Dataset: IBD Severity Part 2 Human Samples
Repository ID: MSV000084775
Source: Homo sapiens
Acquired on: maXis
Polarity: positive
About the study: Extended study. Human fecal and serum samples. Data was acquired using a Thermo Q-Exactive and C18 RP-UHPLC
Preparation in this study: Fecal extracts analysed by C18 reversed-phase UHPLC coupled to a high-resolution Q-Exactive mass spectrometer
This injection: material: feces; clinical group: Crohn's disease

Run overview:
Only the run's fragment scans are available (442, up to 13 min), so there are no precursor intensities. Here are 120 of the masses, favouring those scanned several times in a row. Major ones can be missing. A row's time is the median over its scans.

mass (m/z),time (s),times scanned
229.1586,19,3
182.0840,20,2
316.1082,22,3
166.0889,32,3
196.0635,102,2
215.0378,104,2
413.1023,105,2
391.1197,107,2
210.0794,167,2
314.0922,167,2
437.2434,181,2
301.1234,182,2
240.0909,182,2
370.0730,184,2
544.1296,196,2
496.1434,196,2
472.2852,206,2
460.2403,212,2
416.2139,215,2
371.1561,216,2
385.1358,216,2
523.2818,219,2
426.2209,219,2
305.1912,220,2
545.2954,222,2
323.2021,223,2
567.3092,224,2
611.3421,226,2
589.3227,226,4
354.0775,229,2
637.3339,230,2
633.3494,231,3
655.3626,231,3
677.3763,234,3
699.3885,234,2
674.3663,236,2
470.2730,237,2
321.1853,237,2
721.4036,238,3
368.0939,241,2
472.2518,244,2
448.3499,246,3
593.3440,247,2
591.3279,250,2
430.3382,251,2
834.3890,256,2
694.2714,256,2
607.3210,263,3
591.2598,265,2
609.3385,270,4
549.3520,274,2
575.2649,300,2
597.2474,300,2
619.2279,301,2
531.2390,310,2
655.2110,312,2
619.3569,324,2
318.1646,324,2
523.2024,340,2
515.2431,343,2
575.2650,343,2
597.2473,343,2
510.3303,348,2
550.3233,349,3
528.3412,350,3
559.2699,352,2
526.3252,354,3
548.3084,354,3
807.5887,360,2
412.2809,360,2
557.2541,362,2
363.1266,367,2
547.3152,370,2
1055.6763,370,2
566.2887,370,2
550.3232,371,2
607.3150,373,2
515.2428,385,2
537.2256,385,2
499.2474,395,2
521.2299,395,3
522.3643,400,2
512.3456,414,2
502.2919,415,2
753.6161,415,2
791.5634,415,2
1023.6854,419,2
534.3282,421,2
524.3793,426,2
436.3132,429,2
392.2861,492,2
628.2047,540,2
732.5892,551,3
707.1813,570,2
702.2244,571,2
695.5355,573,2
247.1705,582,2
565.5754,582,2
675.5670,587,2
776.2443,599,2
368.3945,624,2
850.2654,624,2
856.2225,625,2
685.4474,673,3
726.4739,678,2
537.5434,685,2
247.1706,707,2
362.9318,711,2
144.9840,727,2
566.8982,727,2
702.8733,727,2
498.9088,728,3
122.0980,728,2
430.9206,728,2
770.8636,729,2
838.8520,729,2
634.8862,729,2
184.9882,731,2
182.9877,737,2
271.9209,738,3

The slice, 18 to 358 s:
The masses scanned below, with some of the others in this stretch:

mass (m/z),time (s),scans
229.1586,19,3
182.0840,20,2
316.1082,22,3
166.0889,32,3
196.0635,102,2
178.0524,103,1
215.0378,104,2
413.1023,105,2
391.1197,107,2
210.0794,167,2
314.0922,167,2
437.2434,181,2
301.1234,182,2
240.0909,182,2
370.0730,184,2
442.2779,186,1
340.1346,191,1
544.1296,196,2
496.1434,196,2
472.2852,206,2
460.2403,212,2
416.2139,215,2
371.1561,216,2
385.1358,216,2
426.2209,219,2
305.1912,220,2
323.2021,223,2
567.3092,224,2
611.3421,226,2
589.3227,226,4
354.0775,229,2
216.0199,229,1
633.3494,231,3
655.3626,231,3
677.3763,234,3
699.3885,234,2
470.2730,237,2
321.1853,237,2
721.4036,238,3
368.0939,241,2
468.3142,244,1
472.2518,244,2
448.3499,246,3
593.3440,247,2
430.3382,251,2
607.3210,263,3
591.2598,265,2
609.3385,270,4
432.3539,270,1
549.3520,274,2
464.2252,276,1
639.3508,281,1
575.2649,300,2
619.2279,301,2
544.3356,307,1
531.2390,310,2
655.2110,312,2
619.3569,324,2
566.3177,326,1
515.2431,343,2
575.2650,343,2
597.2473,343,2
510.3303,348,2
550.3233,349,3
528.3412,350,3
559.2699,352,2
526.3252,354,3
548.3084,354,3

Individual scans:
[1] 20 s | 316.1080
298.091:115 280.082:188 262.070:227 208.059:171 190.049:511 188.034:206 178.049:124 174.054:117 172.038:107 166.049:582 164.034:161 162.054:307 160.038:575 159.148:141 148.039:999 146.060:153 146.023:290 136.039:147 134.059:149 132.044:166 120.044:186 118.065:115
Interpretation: Probably not a sample metabolite as such: calcium adduct ion, CaC12H22NO6+. (p = 0.64)

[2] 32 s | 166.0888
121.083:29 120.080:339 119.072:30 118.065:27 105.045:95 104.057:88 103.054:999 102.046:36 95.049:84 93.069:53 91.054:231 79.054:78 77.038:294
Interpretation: [M+H]+ of C9H11NO2; a weak lead is Phenylalanine, NC(Cc1ccccc1)C(=O)O or something close to it. (p = 0.52).
Annotated peaks:
77.038 C6H5+
79.054 C6H7+
91.054 C7H7+
93.069 C7H9+
95.049 C6H7O+
103.054 C8H7+
120.080 C8H10N+
Candidates for C9H11NO2 [M+H]+, with the chance of each:
Phenylalanine, NC(Cc1ccccc1)C(=O)O (0.35)
other (0.65)

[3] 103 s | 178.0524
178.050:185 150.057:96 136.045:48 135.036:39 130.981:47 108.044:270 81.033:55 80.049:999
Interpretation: Ion C9H8NO3+, likely [M+H]+ of C9H7NO3; structure open. (p = 0.88).
Annotated peaks:
80.049 C5H6N+
81.033 C5H5O+
108.044 C6H6NO+
178.050 C9H8NO3+ (precursor)
Candidates, with the chance of each:
N-Acetyl Mesalazine, CC(=O)Nc1ccc(O)c(C(=O)O)c1 as [M+H-H2O]+ (0.17)
4-acetamidosalicylic acid, CC(=O)Nc1ccc(C(=O)O)c(O)c1 as [M+H-H2O]+ (0.06)
4-(furan-2-ylmethylidene)-2-methyl-1,3-oxazol-5-one, CC1=NC(=Cc2ccco2)C(=O)O1 as [M+H]+ (0.04)
4-(furan-3-ylmethylidene)-2-methyl-1,3-oxazol-5-one, CC1=NC(=Cc2ccoc2)C(=O)O1 as [M+H]+ (0.04)
other (0.69)

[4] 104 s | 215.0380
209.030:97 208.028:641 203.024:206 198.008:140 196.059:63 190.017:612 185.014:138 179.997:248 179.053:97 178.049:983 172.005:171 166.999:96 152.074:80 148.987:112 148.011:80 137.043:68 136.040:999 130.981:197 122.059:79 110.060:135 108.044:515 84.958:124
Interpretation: Probably not a sample metabolite as such: calcium adduct ion, CaC8H14NOCl+. (p = 0.61)

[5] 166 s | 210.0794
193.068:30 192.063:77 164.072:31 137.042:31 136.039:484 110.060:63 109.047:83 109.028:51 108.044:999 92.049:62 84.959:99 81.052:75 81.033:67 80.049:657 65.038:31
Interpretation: Ion C10H12NO4+, likely [M+H]+ of C10H11NO4; structure open. A better scan would help confirm this. (p = 0.84).
Annotated peaks:
80.049 C5H6N+
81.033 C5H5O+
92.049 C6H6N+
108.044 C6H6NO+
109.028 C6H5O2+
110.060 C6H8NO+
136.039 C7H6NO2+
192.063 C10H10NO3+
Candidates for C10H11NO4 [M+H]+, with the chance of each:
2-hydroxy-5-(propanoylamino)benzoic acid, CCC(=O)Nc1ccc(O)c(C(=O)O)c1 (0.48)
other (0.52)

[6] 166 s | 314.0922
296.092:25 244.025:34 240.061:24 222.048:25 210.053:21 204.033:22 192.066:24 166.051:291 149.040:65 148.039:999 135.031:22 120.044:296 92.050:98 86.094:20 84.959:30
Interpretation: Ion C13H16NO8+, likely [M+H]+ of C13H15NO8; structure open. A better scan would help confirm this. (p = 0.84).
Annotated peaks:
92.050 C6H6N+
120.044 C7H6NO+
148.039 C8H6NO2+
166.051 C8H8NO3+

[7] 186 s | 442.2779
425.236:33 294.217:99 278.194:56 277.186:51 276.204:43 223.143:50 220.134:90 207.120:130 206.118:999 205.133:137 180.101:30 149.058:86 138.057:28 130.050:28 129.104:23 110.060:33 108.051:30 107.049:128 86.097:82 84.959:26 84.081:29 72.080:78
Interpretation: Ion C25H36N3O4+, likely [M+H]+ of C25H35N3O4; structure open. (p = 0.84). Likely class: Phenols.
Annotated peaks:
72.080 C4H10N+
86.097 C5H12N+
107.049 C7H7O+
205.133 C12H17N2O+
206.118 C12H16NO2+
220.134 C13H18NO2+
223.143 C12H19N2O2+
276.204 C16H26N3O+
Candidates for C25H35N3O4 [M+H]+, with the chance of each:
NCCCCN(CCCNC(=O)CCc1ccc(O)cc1)C(=O)CCc1ccc(O)cc1 (in silico) (0.11)
O=C(CCc1ccc(O)cc1)NCCCCNCCCNC(=O)CCc1ccc(O)cc1 (in silico) (0.05)
other (0.84)

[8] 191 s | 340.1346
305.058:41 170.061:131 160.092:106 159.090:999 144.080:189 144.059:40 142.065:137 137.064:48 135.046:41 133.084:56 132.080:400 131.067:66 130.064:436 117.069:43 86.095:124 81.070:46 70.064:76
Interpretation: Best ion formula, uncertain: C18H18N3O4+. A better scan would help confirm this. (p = 0.59).
Annotated peaks:
70.064 C4H8N+
81.070 C6H9+
117.069 C9H9+
130.064 C9H8N+
132.080 C9H10N+
142.065 C10H8N+
144.080 C10H10N+
159.090 C10H11N2+
Candidates for C18H17N3O4 [M+H]+, with the chance of each:
NC(Cc1c[nH]c2ccccc12)C(=O)Nc1ccc(O)c(C(=O)O)c1 (in silico) (0.12)
other (0.88)

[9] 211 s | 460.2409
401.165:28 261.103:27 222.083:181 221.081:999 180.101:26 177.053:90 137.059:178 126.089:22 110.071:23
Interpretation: Best ion formula, uncertain: C25H34NO7+. (p = 0.66).
Annotated peaks:
137.059 C8H9O2+
177.053 C10H9O3+
221.081 C12H13O4+
Candidates for C25H34NO7 [M]+, with the chance of each:
COc1cc(CC(CO)Oc2ccc(C=CC(=O)OCC[N+](C)(C)C)cc2OC)ccc1O (in silico) (0.11)
other (0.89)

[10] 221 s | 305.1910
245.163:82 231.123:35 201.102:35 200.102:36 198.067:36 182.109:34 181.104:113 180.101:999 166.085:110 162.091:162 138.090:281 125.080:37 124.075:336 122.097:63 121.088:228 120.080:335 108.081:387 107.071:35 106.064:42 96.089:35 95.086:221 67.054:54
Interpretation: Best ion formula, uncertain: C17H25N2O3+. (p = 0.66).
Annotated peaks:
67.054 C5H7+
95.086 C7H11+
106.064 C7H8N+
108.081 C7H10N+
120.080 C8H10N+
122.097 C8H12N+
124.075 C7H10NO+
138.090 C8H12NO+
162.091 C10H12NO+
166.085 C9H12NO2+
180.101 C10H14NO2+
245.163 C15H21N2O+

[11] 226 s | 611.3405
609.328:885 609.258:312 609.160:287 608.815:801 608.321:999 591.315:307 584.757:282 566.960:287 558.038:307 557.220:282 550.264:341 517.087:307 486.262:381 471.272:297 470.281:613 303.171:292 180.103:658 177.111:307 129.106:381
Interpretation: Best ion formula, uncertain: C33H47N4O7+. A better scan would help confirm this.

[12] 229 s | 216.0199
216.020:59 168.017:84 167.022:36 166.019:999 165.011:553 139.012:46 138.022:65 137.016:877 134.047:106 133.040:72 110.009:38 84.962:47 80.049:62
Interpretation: Probably not a sample metabolite as such: calcium adduct ion, CaC9H8N2O2+. (p = 0.63)

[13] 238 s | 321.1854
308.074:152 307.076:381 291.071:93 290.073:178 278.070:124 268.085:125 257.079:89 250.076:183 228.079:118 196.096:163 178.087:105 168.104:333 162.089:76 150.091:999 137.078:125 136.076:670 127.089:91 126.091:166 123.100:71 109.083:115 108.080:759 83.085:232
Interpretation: Ion C17H25N2O4+, likely [M+H]+ of C17H24N2O4; structure open. A better scan would help confirm this. (p = 0.71).
Annotated peaks:
83.085 C6H11+
108.080 C7H10N+
126.091 C7H12NO+
136.076 C8H10NO+
150.091 C9H12NO+
162.089 C10H12NO+
178.087 C10H12NO2+
196.096 C10H14NO3+

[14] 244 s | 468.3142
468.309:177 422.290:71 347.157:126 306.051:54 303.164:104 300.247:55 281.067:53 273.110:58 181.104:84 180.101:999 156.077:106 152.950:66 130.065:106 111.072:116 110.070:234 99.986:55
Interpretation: Best ion formula, uncertain: C24H42N3O6+. A better scan would help confirm this. (p = 0.72).
Annotated peaks:
110.070 C5H8N3+
130.065 C9H8N+
156.077 C6H10N3O2+
180.101 C10H14NO2+
468.309 C24H42N3O6+ (precursor)

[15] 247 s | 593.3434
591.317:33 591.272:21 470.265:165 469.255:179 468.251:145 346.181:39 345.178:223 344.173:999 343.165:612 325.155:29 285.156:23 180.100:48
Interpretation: Ion C33H45N4O6+, likely [M+H]+ of C33H44N4O6; structure open. (p = 0.73). Likely class: Tetrapyrroles and derivatives.
Annotated peaks:
180.100 C10H14NO2+
344.173 C22H22N3O+
469.255 C28H37O6+
Candidates for C33H44N4O6 [M+H]+, with the chance of each:
CCC1=C(C)C(Cc2[nH]c(C=C3N=C(CC4NC(=O)C(C)C4CC)C(C)=C3CCC(=O)O)c(CCC(=O)O)c2C)NC1=O (in silico) (0.16)
other (0.84)

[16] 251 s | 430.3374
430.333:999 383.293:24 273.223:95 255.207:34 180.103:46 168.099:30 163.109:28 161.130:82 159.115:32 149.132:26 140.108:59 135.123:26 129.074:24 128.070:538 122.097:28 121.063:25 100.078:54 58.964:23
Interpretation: Ion formula C27H44NO3+; adduct and structure open. A better scan would help confirm this. (p = 0.90).
Annotated peaks:
121.063 C8H9O+
122.097 C8H12N+
128.070 C6H10NO2+
149.132 C11H17+
159.115 C12H15+
161.130 C12H17+
180.103 C10H14NO2+
255.207 C19H27+
273.223 C19H29O+
383.293 C26H39O2+
430.333 C27H44NO3+ (precursor)

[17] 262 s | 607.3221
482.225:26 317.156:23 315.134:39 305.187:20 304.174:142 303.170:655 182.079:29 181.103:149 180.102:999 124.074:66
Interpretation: Best ion formula, uncertain: C33H43N4O7+. (p = 0.89). Likely class: Tetrapyrroles and derivatives.
Annotated peaks:
124.074 C7H10NO+
180.102 C10H14NO2+

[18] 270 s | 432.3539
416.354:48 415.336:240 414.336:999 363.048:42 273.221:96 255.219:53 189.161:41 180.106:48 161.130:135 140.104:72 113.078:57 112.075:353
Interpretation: [M+H]+ of C27H45NO3; a weak lead is CC1CNC2C(C)C3C(CC4C5CCC6CC(O)CCC6(C)C5CCC43C)OC2(O)C1 or something close to it. (p = 0.51). Likely class: Steroids and steroid derivatives.
Annotated peaks:
112.075 C6H10NO+
161.130 C12H17+
189.161 C14H21+
273.221 C19H29O+
414.336 C27H44NO2+
Candidates for C27H45NO3 [M+H]+, with the chance of each:
CC1CNC2C(C)C3C(CC4C5CCC6CC(O)CCC6(C)C5CCC43C)OC2(O)C1 (0.35)
CC1CNC2(CC1O)OC1CC3C4CCC5CC(O)CCC5(C)C4CCC3(C)C1C2C (0.06)
Peimine, CC1CCC2N(C1)CC1C3CC4C(CC(O)C5CC(O)CCC54C)C3CCC1C2(C)O (0.03)
other (0.56)

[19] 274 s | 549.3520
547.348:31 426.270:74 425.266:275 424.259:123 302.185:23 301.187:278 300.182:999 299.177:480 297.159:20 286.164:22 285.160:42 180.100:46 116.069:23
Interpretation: Ion C32H45N4O4+, likely [M+H]+ of C32H44N4O4; structure open. (p = 0.82). Likely class: Tetrapyrroles and derivatives. A better scan would help confirm this.
Annotated peaks:
180.100 C10H14NO2+
425.266 C27H37O4+

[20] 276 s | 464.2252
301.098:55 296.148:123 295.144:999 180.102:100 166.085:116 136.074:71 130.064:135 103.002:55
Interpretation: Ion C26H30N3O5+, likely [M+H]+ of C26H29N3O5; structure open. (p = 0.74).
Annotated peaks:
103.002 C3H3O4+
130.064 C9H8N+
136.074 C8H10NO+
166.085 C9H12NO2+
180.102 C10H14NO2+
Candidates for C26H29N3O5 [M+H]+, with the chance of each:
Cc1c(O)[nH]c(Cc2[nH]c(Cc3c[nH]c4ccccc34)c(C)c2CCC(=O)O)c1CCC(=O)O (in silico) (0.07)
Cc1c(O)[nH]c(Cc2[nH]c(Cc3cc4ccccc4[nH]3)c(C)c2CCC(=O)O)c1CCC(=O)O (in silico) (0.06)
other (0.87)

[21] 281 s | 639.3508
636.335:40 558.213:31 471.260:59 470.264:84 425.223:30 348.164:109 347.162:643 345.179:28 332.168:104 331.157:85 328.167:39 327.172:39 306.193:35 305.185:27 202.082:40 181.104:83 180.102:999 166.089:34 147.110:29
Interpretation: Ion C34H47N4O8+, likely [M+H]+ of C34H46N4O8; structure open. (p = 0.75).
Annotated peaks:
180.102 C10H14NO2+
332.168 C15H26NO7+

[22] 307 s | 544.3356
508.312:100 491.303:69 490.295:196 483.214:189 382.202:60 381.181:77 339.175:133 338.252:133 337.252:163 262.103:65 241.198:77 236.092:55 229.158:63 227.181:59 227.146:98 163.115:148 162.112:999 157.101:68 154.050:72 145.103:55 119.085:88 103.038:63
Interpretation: Ion C31H46NO7+, likely [M+H]+ of C31H45NO7; structure open. A better scan would help confirm this. (p = 0.76).
Annotated peaks:
103.038 C4H7O3+
119.085 C9H11+
154.050 C7H8NO3+
157.101 C12H13+
162.112 C7H16NO3+
229.158 C16H21O+
236.092 C12H14NO4+
337.252 C24H33O+
338.252 C16H36NO6+
339.175 C18H27O6+
382.202 C23H28NO4+
490.295 C31H40NO4+
491.303 C28H43O7+
Candidates for C31H45NO7 [M+H]+, with the chance of each:
CC(CCC(=O)Nc1ccc(O)c(C(=O)O)c1)C1CCC2C3C(O)CC4CC(O)CCC4(C)C3CC(O)C12C (in silico) (0.13)
other (0.87)

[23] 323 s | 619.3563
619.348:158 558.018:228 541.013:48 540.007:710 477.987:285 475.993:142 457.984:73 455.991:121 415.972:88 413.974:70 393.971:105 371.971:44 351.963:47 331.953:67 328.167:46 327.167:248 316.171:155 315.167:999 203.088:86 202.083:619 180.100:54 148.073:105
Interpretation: Tentatively Stercobilinogen, CCC1C(=O)NC(Cc2[nH]c(Cc3[nH]c(CC4NC(=O)C(C)C4CC)c(C)c3CCC(=O)O)c(CCC(=O)O)c2C)C1C (C33H48N4O6, [M+Na]+). A better scan would help confirm this. (p = 0.69).
Candidates for C33H48N4O6 [M+Na]+, with the chance of each:
Stercobilinogen, CCC1C(=O)NC(Cc2[nH]c(Cc3[nH]c(CC4NC(=O)C(C)C4CC)c(C)c3CCC(=O)O)c(CCC(=O)O)c2C)C1C (0.69)
other (0.31)

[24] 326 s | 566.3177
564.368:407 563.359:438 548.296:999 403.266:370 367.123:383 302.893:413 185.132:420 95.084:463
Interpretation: Ion C31H45NNaO7+, likely [M+Na]+ of C31H45NO7; structure open. A better scan would help confirm this. (p = 0.77).
Annotated peaks:
185.132 C14H17+
548.296 C31H43NNaO6+
Candidates for C31H45NO7 [M+Na]+, with the chance of each:
CC(CCC(=O)Nc1ccc(O)c(C(=O)O)c1)C1CCC2C3C(O)CC4CC(O)CCC4(C)C3CC(O)C12C (in silico) (0.12)
other (0.88)

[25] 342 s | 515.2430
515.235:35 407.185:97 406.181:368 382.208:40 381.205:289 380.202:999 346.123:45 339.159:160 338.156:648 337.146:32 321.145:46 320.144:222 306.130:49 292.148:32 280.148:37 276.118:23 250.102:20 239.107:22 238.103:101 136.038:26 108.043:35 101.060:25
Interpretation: Ion C31H32FN2O4+, likely [M+H]+ of C31H31FN2O4; structure open. (p = 0.85).
Annotated peaks:
238.103 C16H13FN+
346.123 C22H17FNO2+
515.235 C31H32FN2O4+ (precursor)
Candidates for C31H31FN2O4 [M+H]+, with the chance of each:
CC(C)c1c(C(=O)Nc2ccc(O)cc2)c(-c2ccccc2)c(-c2ccc(F)cc2)n1CCCCC(=O)O (in silico) (0.16)
other (0.84)

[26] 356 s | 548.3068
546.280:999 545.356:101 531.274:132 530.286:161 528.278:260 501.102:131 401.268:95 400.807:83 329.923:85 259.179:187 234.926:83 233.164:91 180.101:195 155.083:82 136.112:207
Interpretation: Best ion formula, uncertain: C33H42NO6+. A better scan would help confirm this.

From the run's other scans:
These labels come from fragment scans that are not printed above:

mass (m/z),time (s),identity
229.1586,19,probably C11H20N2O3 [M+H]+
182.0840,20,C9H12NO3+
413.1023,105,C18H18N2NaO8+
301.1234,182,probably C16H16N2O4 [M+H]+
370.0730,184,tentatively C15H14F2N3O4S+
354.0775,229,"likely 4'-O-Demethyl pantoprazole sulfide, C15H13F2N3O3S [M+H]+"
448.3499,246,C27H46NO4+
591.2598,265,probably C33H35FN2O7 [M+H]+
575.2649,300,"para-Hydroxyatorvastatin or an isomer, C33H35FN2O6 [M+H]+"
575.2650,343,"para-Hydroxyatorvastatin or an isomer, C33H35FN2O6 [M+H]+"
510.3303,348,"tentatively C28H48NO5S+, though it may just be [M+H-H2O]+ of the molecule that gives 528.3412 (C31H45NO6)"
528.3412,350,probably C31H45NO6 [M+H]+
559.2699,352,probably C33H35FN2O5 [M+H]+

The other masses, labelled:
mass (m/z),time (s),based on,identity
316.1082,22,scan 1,probably a calcium adduct ion
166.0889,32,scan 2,"tentatively Phenylalanine or an isomer, C9H11NO2 [M+H]+"
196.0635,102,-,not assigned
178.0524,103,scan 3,probably C9H7NO3 [M+H]+
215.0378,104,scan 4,probably a calcium adduct ion
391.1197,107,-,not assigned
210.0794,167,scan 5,probably C10H11NO4 [M+H]+
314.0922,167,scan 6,probably C13H15NO8 [M+H]+
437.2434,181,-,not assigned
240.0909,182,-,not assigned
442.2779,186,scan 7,probably C25H35N3O4 [M+H]+
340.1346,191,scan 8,tentatively C18H18N3O4+
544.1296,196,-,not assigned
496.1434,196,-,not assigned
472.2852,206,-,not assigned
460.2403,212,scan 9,tentatively C25H34NO7+
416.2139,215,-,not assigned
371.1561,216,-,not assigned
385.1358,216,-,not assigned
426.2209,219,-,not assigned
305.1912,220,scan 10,tentatively C17H25N2O3+
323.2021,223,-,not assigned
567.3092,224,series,"probably an ethoxylated polymer, one of a series with steps of C2H4O"
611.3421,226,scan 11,tentatively C33H47N4O7+
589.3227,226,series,"probably an ethoxylated polymer, one of a series with steps of C2H4O"
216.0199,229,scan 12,probably a calcium adduct ion
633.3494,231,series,"probably an ethoxylated polymer, one of a series with steps of C2H4O"
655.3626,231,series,"probably an ethoxylated polymer, one of a series with steps of C2H4O"
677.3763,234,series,"probably an ethoxylated polymer, one of a series with steps of C2H4O"
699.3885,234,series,"probably an ethoxylated polymer, one of a series with steps of C2H4O"
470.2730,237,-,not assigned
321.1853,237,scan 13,probably C17H24N2O4 [M+H]+
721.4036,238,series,"probably an ethoxylated polymer, one of a series with steps of C2H4O"
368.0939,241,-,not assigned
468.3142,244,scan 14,tentatively C24H42N3O6+
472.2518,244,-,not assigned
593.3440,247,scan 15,probably C33H44N4O6 [M+H]+
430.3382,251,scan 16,probably C27H44NO3+
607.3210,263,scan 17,tentatively C33H43N4O7+
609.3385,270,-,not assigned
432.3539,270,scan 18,"tentatively CC1CNC2C(C)C3C(CC4C5CCC6CC(O)CCC6(C)C5CCC43C)OC2(O)C1 or an isomer, C27H45NO3 [M+H]+"
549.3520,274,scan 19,probably C32H44N4O4 [M+H]+
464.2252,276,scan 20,probably C26H29N3O5 [M+H]+
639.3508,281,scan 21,probably C34H46N4O8 [M+H]+
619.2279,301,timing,probably [M+2Na-H]+ of the molecule that gives 575.2649 (para-Hydroxyatorvastatin or an isomer)
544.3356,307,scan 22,probably C31H45NO7 [M+H]+
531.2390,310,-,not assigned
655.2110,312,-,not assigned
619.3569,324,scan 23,"tentatively Stercobilinogen, C33H48N4O6 [M+Na]+"
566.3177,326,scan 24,probably C31H45NO7 [M+Na]+
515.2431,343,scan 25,probably C31H31FN2O4 [M+H]+
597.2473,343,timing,probably [M+Na]+ of the molecule that gives 575.2650 (para-Hydroxyatorvastatin or an isomer)
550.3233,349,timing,probably [M+Na]+ of the molecule that gives 528.3412 (C31H45NO6)
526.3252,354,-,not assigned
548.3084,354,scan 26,tentatively C33H42NO6+

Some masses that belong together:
- At 300 s, 2 masses probably come from one molecule, para-Hydroxyatorvastatin or an isomer (C33H35FN2O6): 575.2649 [M+H]+ and 619.2279 [M+2Na-H]+.
- At 343 s, 2 masses probably come from one molecule, para-Hydroxyatorvastatin or an isomer (C33H35FN2O6): 575.2650 [M+H]+ and 597.2473 [M+Na]+.
- At 350 s, 2 masses probably come from one molecule, C31H45NO6: 528.3412 [M+H]+ and 550.3233 [M+Na]+.